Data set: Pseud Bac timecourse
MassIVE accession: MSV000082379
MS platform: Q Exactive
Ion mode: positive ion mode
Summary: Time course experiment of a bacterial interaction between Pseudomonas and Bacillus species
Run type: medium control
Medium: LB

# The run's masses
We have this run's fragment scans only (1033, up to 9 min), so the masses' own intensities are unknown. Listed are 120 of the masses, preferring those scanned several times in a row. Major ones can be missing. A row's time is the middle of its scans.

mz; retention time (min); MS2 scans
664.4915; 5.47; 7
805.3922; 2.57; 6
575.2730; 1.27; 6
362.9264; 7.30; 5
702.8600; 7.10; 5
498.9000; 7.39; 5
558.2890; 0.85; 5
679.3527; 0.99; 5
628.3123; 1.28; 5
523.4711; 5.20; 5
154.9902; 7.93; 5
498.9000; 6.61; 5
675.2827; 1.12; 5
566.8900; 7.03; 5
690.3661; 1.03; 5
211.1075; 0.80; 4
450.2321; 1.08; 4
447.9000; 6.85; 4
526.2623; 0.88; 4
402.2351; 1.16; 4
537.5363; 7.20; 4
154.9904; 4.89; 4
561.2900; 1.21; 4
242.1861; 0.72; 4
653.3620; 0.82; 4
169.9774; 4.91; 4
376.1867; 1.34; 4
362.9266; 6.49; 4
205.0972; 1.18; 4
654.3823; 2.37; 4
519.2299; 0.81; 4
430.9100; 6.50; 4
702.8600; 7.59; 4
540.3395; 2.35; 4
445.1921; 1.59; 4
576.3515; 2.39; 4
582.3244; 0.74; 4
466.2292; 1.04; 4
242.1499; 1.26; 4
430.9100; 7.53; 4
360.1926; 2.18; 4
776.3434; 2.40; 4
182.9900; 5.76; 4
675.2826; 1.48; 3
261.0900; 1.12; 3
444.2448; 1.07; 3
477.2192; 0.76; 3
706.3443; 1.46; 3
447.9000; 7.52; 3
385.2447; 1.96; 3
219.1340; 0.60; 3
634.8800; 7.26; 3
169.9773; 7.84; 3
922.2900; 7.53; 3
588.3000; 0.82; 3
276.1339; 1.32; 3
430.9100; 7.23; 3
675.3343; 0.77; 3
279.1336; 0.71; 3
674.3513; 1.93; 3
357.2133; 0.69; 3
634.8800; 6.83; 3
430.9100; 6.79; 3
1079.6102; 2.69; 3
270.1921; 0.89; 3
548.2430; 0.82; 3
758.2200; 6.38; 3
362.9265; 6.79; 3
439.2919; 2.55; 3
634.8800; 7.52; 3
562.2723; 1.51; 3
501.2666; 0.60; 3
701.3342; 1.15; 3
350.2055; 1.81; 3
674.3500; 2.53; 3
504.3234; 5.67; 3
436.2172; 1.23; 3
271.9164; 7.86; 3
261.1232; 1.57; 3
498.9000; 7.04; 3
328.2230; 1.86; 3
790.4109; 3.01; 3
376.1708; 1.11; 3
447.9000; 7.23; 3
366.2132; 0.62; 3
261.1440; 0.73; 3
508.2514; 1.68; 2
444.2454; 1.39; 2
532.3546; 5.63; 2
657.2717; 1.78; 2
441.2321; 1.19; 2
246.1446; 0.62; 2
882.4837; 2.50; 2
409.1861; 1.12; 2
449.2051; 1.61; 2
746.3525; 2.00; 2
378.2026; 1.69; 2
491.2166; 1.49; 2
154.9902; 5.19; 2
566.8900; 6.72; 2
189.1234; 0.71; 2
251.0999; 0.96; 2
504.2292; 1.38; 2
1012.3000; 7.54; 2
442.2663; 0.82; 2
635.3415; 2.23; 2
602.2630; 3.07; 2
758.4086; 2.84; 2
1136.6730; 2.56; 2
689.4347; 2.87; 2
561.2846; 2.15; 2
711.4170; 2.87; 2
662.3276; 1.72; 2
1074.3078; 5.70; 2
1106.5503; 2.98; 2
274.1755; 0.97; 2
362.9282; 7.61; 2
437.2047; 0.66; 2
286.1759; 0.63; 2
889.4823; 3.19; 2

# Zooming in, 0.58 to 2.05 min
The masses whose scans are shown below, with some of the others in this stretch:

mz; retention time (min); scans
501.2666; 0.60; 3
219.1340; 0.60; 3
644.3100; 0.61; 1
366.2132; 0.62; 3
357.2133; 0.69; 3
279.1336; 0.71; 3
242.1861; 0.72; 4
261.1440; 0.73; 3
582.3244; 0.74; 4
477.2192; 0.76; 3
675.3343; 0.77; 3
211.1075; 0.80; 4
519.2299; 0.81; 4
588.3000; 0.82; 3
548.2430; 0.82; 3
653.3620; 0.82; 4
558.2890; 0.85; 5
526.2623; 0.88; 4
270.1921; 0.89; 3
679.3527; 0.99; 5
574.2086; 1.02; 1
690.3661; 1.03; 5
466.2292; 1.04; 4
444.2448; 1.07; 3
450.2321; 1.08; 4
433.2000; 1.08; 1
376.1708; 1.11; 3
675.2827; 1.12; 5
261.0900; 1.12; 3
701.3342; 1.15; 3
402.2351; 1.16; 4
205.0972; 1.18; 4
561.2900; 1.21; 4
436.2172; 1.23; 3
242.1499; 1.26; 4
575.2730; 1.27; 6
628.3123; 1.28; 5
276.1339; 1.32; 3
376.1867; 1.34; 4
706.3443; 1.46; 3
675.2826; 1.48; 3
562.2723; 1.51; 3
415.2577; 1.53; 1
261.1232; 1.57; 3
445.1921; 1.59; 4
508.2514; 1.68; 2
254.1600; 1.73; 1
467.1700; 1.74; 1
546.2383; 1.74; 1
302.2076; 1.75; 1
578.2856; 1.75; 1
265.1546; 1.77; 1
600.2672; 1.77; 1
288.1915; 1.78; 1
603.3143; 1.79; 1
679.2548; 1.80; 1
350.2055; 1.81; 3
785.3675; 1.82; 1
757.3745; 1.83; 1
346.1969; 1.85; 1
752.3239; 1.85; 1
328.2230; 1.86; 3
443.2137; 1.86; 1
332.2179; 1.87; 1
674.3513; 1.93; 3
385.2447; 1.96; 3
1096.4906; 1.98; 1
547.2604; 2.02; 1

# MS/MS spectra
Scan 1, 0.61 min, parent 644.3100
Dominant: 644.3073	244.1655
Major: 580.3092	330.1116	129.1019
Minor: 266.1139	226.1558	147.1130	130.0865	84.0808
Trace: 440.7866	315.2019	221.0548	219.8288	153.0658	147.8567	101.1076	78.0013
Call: Best ion formula, uncertain: C27H46N7O9S+. Estimated probability 0.68.
Annotated peaks:
- m/z 644.3073 C27H46N7O9S+ precursor
- m/z 580.3092 C26H42N7O8+
- m/z 315.2019 C14H27N4O4+
- m/z 266.1139 C12H16N3O4+
- m/z 244.1655 C11H22N3O3+
- m/z 226.1558 C11H20N3O2+
- m/z 153.0658 C7H9N2O2+
- m/z 147.1130 C6H15N2O2+
- m/z 130.0865 C6H12NO2+
- m/z 129.1019 C6H13N2O+
- m/z 101.1076 C5H13N2+
- m/z 84.0808 C5H10N+
- m/z 78.0013 CH4NOS+

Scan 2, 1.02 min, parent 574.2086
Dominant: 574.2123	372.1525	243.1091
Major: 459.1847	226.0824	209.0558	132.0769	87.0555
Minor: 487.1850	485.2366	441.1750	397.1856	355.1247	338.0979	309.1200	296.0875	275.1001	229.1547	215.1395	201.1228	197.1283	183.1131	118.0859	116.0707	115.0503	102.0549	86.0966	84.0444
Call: By mass alone: 118.0859 C5H12NO2+, 116.0707 C5H10NO2+, 115.0503 C4H7N2O2+, 102.0549 C4H8NO2+, 87.0555 C3H7N2O+, 86.0966 C5H12N+, 84.0444 C4H6NO+. Commonly read as 84.0444 (glutamate or glutamine fragment), though other structures fit.

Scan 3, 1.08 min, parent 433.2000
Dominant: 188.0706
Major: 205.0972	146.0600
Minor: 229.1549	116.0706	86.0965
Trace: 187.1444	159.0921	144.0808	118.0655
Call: Candidate ion formulas, none certain: C19H33N2O7S+, score 0.73. The first would be C19H32N2O7S as [M+H]+. Under C19H33N2O7S+: assigned ions: 229.1549 C11H21N2O3+, 205.0972 C11H13N2O2+, 188.0706 C11H10NO2+, 146.0600 C9H8NO+, 116.0706 C5H10NO2+, 86.0965 C5H12N+.

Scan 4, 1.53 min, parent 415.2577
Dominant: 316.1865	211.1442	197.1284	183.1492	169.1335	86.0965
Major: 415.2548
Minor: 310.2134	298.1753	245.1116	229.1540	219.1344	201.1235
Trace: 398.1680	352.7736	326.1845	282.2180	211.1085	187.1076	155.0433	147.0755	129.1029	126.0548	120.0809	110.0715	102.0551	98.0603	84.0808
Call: By mass alone: 169.1335 C9H17N2O+, 86.0965 C5H12N+. Commonly read as 86.0965 (leucine or isoleucine immonium), though other structures fit.

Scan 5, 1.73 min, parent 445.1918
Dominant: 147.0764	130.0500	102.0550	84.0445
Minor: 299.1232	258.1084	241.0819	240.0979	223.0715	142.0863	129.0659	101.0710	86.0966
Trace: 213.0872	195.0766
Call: Likely magnesium adduct ion: MgC16H36NO9Cl+. Estimated probability 0.55.

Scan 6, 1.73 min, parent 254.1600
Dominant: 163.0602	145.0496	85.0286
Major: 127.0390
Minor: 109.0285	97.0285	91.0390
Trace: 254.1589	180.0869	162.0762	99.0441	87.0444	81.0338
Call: Ion C10H24NO6+, likely [M+NH4]+ of C10H20O6; structure open. Some main peaks are unassigned, so the spectrum may be mixed.

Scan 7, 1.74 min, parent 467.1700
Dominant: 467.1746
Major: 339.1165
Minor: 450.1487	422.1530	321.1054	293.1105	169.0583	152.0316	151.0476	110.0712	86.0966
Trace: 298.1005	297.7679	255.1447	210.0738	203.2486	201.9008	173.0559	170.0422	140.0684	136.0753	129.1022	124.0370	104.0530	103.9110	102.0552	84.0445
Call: By mass alone: 136.0753 C8H10NO+, 129.1022 C6H13N2O+, 110.0712 C5H8N3+, 86.0966 C5H12N+.

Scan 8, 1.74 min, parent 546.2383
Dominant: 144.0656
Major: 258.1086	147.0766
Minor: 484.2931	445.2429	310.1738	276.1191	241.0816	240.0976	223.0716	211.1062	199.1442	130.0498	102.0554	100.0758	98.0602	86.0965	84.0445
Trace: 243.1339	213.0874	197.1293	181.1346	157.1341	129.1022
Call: By mass alone: 147.0766 C5H11N2O3+, 144.0656 C6H10NO3+, 130.0498 C5H8NO3+, 102.0554 C4H8NO2+, 100.0758 C5H10NO+, 98.0602 C5H8NO+, 86.0965 C5H12N+, 84.0445 C4H6NO+.

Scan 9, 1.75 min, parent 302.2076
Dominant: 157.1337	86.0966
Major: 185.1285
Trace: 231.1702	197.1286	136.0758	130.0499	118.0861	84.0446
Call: [M+H]+ of C14H27N3O4; a weak lead is Ala-Ile-Val, CCC(C)C(NC(=O)C(C)N)C(=O)NC(C(=O)O)C(C)C or something close to it. Estimated probability 0.58.
Annotated peaks:
- m/z 185.1285 C9H17N2O2+
- m/z 157.1337 C8H17N2O+
- m/z 118.0861 C5H12NO2+
- m/z 86.0966 C5H12N+

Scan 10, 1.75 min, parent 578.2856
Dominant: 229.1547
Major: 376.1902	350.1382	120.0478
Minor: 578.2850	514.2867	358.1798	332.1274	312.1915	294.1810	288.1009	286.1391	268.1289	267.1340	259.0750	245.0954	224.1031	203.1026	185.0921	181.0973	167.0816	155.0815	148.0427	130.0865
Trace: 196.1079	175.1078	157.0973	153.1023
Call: Best ion formula, uncertain: C24H44N5O9S+. Estimated probability 0.59.
Annotated peaks:
- m/z 578.2850 C24H44N5O9S+ precursor
- m/z 514.2867 C23H40N5O8+
- m/z 376.1902 C16H30N3O5S+
- m/z 358.1798 C16H28N3O4S+
- m/z 350.1382 C13H24N3O6S+
- m/z 332.1274 C13H22N3O5S+
- m/z 312.1915 C15H26N3O4+
- m/z 294.1810 C15H24N3O3+
- m/z 288.1009 C11H18N3O4S+
- m/z 286.1391 C12H20N3O5+
- m/z 268.1289 C12H18N3O4+
- m/z 267.1340 C13H19N2O4+
- m/z 229.1547 C11H21N2O3+
- m/z 224.1031 C10H14N3O3+
- m/z 203.1026 C8H15N2O4+
- m/z 196.1079 C9H14N3O2+
- m/z 185.0921 C8H13N2O3+
- m/z 181.0973 C9H13N2O2+
- m/z 175.1078 C7H15N2O3+
- m/z 167.0816 C8H11N2O2+
- m/z 157.0973 C7H13N2O2+
- m/z 155.0815 C7H11N2O2+
- m/z 153.1023 C8H13N2O+
- m/z 148.0427 C5H10NO2S+
- m/z 130.0865 C6H12NO2+
- m/z 120.0478 C4H10NOS+

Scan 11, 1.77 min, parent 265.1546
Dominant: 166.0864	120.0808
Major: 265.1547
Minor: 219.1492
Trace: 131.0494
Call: [M+H]+ of C14H20N2O3; a weak lead is 2-(5-aminopentanoylamino)-3-phenylpropanoic acid, NCCCCC(=O)NC(Cc1ccccc1)C(=O)O or something close to it. Estimated probability 0.51.
Candidates for C14H20N2O3 [M+H]+, with the chance of each:
- 2-(5-aminopentanoylamino)-3-phenylpropanoic acid, NCCCCC(=O)NC(Cc1ccccc1)C(=O)O 0.24
- 2-(4-aminopentanoylamino)-3-phenylpropanoic acid, CC(N)CCC(=O)NC(Cc1ccccc1)C(=O)O 0.11
- 2-[(4-amino-2-methylbutanoyl)amino]-3-phenylpropanoic acid, CC(CCN)C(=O)NC(Cc1ccccc1)C(=O)O 0.04
- other 0.61
Annotated peaks:
- m/z 265.1547 C14H21N2O3+ precursor
- m/z 219.1492 C13H19N2O+
- m/z 166.0864 C9H12NO2+
- m/z 120.0808 C8H10N+

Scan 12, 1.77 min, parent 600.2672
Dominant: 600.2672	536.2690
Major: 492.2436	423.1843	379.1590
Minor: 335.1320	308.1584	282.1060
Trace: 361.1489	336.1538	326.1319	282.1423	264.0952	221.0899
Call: Ion C24H43N5NaO9S+, likely [M+Na]+ of C24H43N5O9S; structure open. Another ion of the same compound would help confirm this. Estimated probability 0.80.
Annotated peaks:
- m/z 600.2672 C24H43N5NaO9S+ precursor
- m/z 536.2690 C23H39N5NaO8+
- m/z 379.1590 C15H24N4NaO6+
- m/z 308.1584 C13H23N3NaO4+

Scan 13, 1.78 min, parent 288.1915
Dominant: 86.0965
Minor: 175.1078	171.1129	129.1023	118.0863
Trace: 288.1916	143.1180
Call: [M+H]+ of C13H25N3O4; a weak lead is Ile-Gly-Val, CCC(C)C(N)C(=O)NCC(=O)NC(C(=O)O)C(C)C or something close to it. Estimated probability 0.57.
Annotated peaks:
- m/z 288.1916 C13H26N3O4+ precursor
- m/z 175.1078 C7H15N2O3+
- m/z 171.1129 C8H15N2O2+
- m/z 143.1180 C7H15N2O+
- m/z 129.1023 C6H13N2O+
- m/z 118.0863 C5H12NO2+
- m/z 86.0965 C5H12N+

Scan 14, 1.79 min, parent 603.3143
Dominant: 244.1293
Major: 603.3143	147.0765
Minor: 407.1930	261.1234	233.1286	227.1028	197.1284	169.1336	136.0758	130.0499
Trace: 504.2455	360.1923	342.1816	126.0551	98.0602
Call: [M+H]+ of C29H42N6O8; probably CC(C)C(N)C(=O)N1CCCC1C(=O)NC(Cc1ccc(O)cc1)C(=O)N1CCCC1C(=O)NC(CCC(N)=O)C(=O)O or a near isomer. Estimated probability 0.78. Likely class: Polypeptides.
Annotated peaks:
- m/z 603.3143 C29H43N6O8+ precursor
- m/z 407.1930 C19H27N4O6+
- m/z 261.1234 C14H17N2O3+
- m/z 244.1293 C10H18N3O4+
- m/z 233.1286 C13H17N2O2+
- m/z 227.1028 C10H15N2O4+
- m/z 197.1284 C10H17N2O2+
- m/z 169.1336 C9H17N2O+
- m/z 147.0765 C5H11N2O3+
- m/z 136.0758 C8H10NO+
- m/z 130.0499 C5H8NO3+

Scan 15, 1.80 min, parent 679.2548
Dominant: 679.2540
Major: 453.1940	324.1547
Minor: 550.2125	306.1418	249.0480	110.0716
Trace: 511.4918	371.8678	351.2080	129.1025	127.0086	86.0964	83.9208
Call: Ion C27H40N6NaO13+, likely [M+Na]+ of C27H40N6O13; structure open. A better scan would help confirm this. Estimated probability 0.85.
Annotated peaks:
- m/z 679.2540 C27H40N6NaO13+ precursor
- m/z 550.2125 C22H33N5NaO10+
- m/z 324.1547 C15H22N3O5+
- m/z 249.0480 C9H10N2NaO5+
- m/z 129.1025 C6H13N2O+
- m/z 110.0716 C5H8N3+
- m/z 86.0964 C5H12N+

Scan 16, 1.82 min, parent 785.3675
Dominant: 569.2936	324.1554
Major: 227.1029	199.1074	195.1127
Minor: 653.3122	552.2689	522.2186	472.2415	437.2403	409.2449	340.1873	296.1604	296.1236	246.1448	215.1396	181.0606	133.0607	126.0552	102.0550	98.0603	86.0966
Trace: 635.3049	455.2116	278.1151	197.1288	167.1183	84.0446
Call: Ion C33H53N8O14+, likely [M+H]+ of C33H52N8O14; structure open. Estimated probability 0.81.
Annotated peaks:
- m/z 552.2689 C30H38N3O7+
- m/z 324.1554 C15H22N3O5+
- m/z 296.1604 C14H22N3O4+
- m/z 296.1236 C13H18N3O5+
- m/z 246.1448 C10H20N3O4+
- m/z 227.1029 C10H15N2O4+
- m/z 215.1396 C10H19N2O3+
- m/z 199.1074 C9H15N2O3+
- m/z 195.1127 C10H15N2O2+
- m/z 181.0606 C8H9N2O3+
- m/z 133.0607 C4H9N2O3+
- m/z 126.0552 C6H8NO2+
- m/z 102.0550 C4H8NO2+
- m/z 98.0603 C5H8NO+
- m/z 86.0966 C5H12N+

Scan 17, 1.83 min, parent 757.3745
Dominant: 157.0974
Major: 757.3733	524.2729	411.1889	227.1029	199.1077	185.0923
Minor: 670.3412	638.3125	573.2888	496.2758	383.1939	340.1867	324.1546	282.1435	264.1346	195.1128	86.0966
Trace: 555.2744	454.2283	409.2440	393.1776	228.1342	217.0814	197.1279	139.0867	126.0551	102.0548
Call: Ion C32H53N8O13+, likely [M+H]+ of C32H52N8O13; structure open. Estimated probability 0.81.
Annotated peaks:
- m/z 757.3733 C32H53N8O13+ precursor
- m/z 670.3412 C29H48N7O11+
- m/z 383.1939 C18H23N8O2+
- m/z 340.1867 C16H26N3O5+
- m/z 324.1546 C15H22N3O5+
- m/z 282.1435 C11H18N6O3+•
- m/z 264.1346 C13H18N3O3+
- m/z 227.1029 C10H15N2O4+
- m/z 199.1077 C9H15N2O3+
- m/z 195.1128 C10H15N2O2+
- m/z 185.0923 C8H13N2O3+
- m/z 157.0974 C7H13N2O2+
- m/z 86.0966 C5H12N+

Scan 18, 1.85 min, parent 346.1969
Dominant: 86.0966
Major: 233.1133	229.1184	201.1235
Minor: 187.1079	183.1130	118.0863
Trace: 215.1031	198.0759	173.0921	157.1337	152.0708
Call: [M+H]+ of C15H27N3O6; a weak lead is Leu-Asp-Val, CC(C)CC(N)C(=O)NC(CC(=O)O)C(=O)NC(C(=O)O)C(C)C or something close to it. Estimated probability 0.51.
Candidates for C15H27N3O6 [M+H]+, with the chance of each:
- Leu-Asp-Val, CC(C)CC(N)C(=O)NC(CC(=O)O)C(=O)NC(C(=O)O)C(C)C 0.22
- Ile-Asp-Val, CCC(C)C(N)C(=O)NC(CC(=O)O)C(=O)NC(C(=O)O)C(C)C 0.04
- other 0.74
Annotated peaks:
- m/z 233.1133 C9H17N2O5+
- m/z 229.1184 C10H17N2O4+
- m/z 201.1235 C9H17N2O3+
- m/z 187.1079 C8H15N2O3+
- m/z 183.1130 C9H15N2O2+
- m/z 118.0863 C5H12NO2+
- m/z 86.0966 C5H12N+

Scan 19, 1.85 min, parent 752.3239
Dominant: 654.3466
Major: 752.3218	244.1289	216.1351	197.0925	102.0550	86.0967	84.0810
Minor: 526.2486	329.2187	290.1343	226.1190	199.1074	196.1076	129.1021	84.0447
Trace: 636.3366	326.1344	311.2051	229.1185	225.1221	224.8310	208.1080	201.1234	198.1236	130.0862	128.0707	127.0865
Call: Best ion formula, uncertain: C29H51N7O14P+. Estimated probability 0.51.
Annotated peaks:
- m/z 752.3218 C29H51N7O14P+ precursor
- m/z 654.3466 C29H48N7O10+
- m/z 636.3366 C27H51N5O10P+
- m/z 329.2187 C15H29N4O4+
- m/z 226.1190 C10H16N3O3+
- m/z 216.1351 C9H18N3O3+
- m/z 201.1234 C9H17N2O3+
- m/z 197.0925 C9H13N2O3+
- m/z 130.0862 C6H12NO2+
- m/z 129.1021 C6H13N2O+
- m/z 127.0865 C6H11N2O+
- m/z 102.0550 C4H8NO2+
- m/z 86.0967 C5H12N+
- m/z 84.0810 C5H10N+
- m/z 84.0447 C4H6NO+

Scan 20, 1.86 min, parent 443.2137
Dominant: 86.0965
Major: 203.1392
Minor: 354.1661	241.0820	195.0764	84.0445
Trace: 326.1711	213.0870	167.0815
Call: Best ion formula, uncertain: C19H31N4O8+. Estimated probability 0.83.
Annotated peaks:
- m/z 354.1661 C16H24N3O6+
- m/z 326.1711 C15H24N3O5+
- m/z 241.0820 C10H13N2O5+
- m/z 213.0870 C9H13N2O4+
- m/z 203.1392 C9H19N2O3+
- m/z 195.0764 C9H11N2O3+
- m/z 86.0965 C5H12N+
- m/z 84.0445 C4H6NO+

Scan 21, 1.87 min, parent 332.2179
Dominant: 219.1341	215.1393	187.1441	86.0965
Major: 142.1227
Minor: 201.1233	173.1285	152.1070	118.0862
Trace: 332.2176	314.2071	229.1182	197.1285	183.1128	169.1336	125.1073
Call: [M+H]+ of C15H29N3O5; a weak lead is Ile-Thr-Val, CCC(C)C(N)C(=O)NC(C(=O)NC(C(=O)O)C(C)C)C(C)O or something close to it. Estimated probability 0.52. Likely class: Polypeptides.
Candidates for C15H29N3O5 [M+H]+, with the chance of each:
- Ile-Thr-Val, CCC(C)C(N)C(=O)NC(C(=O)NC(C(=O)O)C(C)C)C(C)O 0.41
- Leu-Thr-Val, CC(C)CC(N)C(=O)NC(C(=O)NC(C(=O)O)C(C)C)C(C)O 0.07
- other 0.52
Annotated peaks:
- m/z 332.2176 C15H30N3O5+ precursor
- m/z 314.2071 C15H28N3O4+
- m/z 219.1341 C9H19N2O4+
- m/z 215.1393 C10H19N2O3+
- m/z 201.1233 C9H17N2O3+
- m/z 197.1285 C10H17N2O2+
- m/z 187.1441 C9H19N2O2+
- m/z 173.1285 C8H17N2O2+
- m/z 152.1070 C9H14NO+
- m/z 142.1227 C8H16NO+
- m/z 118.0862 C5H12NO2+
- m/z 86.0965 C5H12N+

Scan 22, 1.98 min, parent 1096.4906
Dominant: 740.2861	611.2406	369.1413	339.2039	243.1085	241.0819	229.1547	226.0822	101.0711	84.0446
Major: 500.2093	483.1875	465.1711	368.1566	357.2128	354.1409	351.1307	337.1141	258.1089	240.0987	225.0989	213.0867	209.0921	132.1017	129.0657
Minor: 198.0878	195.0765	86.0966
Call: By mass alone: 132.1017 C6H14NO2+, 129.0657 C5H9N2O2+, 101.0711 C4H9N2O+, 86.0966 C5H12N+, 84.0446 C4H6NO+. Commonly read as 86.0966 (leucine or isoleucine immonium), 84.0446 (glutamate or glutamine fragment), though other structures fit.

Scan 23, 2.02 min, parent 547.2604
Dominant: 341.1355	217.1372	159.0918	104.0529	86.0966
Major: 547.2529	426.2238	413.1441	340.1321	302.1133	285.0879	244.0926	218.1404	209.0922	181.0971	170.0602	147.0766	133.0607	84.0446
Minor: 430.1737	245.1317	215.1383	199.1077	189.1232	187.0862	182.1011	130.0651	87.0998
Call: Ion C23H40N5O8S+, likely [M+H]+ of C23H39N5O8S; structure open. What was isolated is the M+1 isotope of that ion. Estimated probability 0.76.

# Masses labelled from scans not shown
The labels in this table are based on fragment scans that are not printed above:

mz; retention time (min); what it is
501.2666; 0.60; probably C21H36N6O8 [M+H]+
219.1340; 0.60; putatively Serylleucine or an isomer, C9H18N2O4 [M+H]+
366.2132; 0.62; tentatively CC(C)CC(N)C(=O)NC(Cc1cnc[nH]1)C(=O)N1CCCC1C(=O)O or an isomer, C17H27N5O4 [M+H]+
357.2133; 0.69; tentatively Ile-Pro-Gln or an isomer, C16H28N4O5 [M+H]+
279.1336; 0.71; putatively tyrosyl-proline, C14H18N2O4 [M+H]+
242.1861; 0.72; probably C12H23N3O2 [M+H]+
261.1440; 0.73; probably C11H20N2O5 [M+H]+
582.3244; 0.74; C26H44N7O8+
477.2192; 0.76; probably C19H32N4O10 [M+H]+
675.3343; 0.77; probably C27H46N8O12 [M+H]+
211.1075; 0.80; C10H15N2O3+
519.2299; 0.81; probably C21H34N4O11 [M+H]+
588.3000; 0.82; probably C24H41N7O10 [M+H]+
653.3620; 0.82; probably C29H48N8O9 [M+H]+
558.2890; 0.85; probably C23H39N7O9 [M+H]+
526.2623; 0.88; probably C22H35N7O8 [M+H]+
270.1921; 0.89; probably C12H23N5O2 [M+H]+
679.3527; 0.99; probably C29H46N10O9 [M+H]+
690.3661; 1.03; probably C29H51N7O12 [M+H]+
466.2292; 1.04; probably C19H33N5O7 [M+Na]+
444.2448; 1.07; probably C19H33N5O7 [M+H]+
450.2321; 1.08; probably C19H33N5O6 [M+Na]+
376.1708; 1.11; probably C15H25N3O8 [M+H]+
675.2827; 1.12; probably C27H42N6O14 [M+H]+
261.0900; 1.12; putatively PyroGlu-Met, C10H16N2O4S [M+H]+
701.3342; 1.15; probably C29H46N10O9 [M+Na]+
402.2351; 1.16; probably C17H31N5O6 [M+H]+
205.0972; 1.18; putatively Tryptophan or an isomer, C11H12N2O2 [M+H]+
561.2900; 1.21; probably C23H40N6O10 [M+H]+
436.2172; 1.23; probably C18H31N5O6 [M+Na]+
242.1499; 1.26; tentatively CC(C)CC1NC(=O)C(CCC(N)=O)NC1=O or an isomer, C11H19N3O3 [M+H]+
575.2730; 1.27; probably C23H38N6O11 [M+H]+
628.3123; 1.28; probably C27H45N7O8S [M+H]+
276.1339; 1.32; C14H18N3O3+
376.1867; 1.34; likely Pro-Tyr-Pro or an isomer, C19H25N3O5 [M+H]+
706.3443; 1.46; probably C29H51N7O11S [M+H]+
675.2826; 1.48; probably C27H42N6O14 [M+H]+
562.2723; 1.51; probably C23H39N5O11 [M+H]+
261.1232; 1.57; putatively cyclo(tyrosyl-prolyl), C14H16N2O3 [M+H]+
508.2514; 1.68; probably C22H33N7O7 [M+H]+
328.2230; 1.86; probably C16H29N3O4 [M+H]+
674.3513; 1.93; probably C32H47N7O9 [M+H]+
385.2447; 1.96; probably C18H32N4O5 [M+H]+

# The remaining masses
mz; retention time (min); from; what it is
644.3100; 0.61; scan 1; tentatively C27H46N7O9S+
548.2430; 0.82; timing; probably [M+Na]+ of the molecule that gives 526.2623 (C22H35N7O8)
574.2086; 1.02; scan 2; unassigned
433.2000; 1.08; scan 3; unassigned
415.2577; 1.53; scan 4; unassigned
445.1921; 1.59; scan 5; probably a magnesium adduct ion
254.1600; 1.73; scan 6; probably C10H20O6 [M+NH4]+ (the spectrum may be mixed)
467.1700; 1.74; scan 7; unassigned
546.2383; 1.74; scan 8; unassigned
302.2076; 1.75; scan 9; tentatively Ala-Ile-Val or an isomer, C14H27N3O4 [M+H]+
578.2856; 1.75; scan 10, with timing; probably [M+H]+ of the molecule that gives 600.2672 (C24H43N5O9S)
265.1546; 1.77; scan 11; tentatively 2-(5-aminopentanoylamino)-3-phenylpropanoic acid or an isomer, C14H20N2O3 [M+H]+
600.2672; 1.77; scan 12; probably C24H43N5O9S [M+Na]+
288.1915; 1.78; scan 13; tentatively Ile-Gly-Val or an isomer, C13H25N3O4 [M+H]+
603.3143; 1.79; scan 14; likely CC(C)C(N)C(=O)N1CCCC1C(=O)NC(Cc1ccc(O)cc1)C(=O)N1CCCC1C(=O)NC(CCC(N)=O)C(=O)O or an isomer, C29H42N6O8 [M+H]+
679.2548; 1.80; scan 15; probably C27H40N6O13 [M+Na]+
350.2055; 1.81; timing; probably [M+Na]+ of the molecule that gives 328.2230 (C16H29N3O4)
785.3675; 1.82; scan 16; probably C33H52N8O14 [M+H]+
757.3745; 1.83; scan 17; probably C32H52N8O13 [M+H]+
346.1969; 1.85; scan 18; tentatively Leu-Asp-Val or an isomer, C15H27N3O6 [M+H]+
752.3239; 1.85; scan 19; tentatively C29H51N7O14P+
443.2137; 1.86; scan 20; tentatively C19H31N4O8+
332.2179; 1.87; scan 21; tentatively Ile-Thr-Val or an isomer, C15H29N3O5 [M+H]+
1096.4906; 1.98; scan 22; unassigned
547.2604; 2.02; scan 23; perhaps an isotope peak of C23H40N5O8S+

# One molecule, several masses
- At 0.88 min, 2 masses probably come from one molecule, C22H35N7O8: 526.2623 [M+H]+ and 548.2430 [M+Na]+.
- At 1.77 min, 2 masses probably come from one molecule, C24H43N5O9S: 600.2672 [M+Na]+ and 578.2856 [M+H]+.
- At 1.86 min, 2 masses probably come from one molecule, C16H29N3O4: 328.2230 [M+H]+ and 350.2055 [M+Na]+.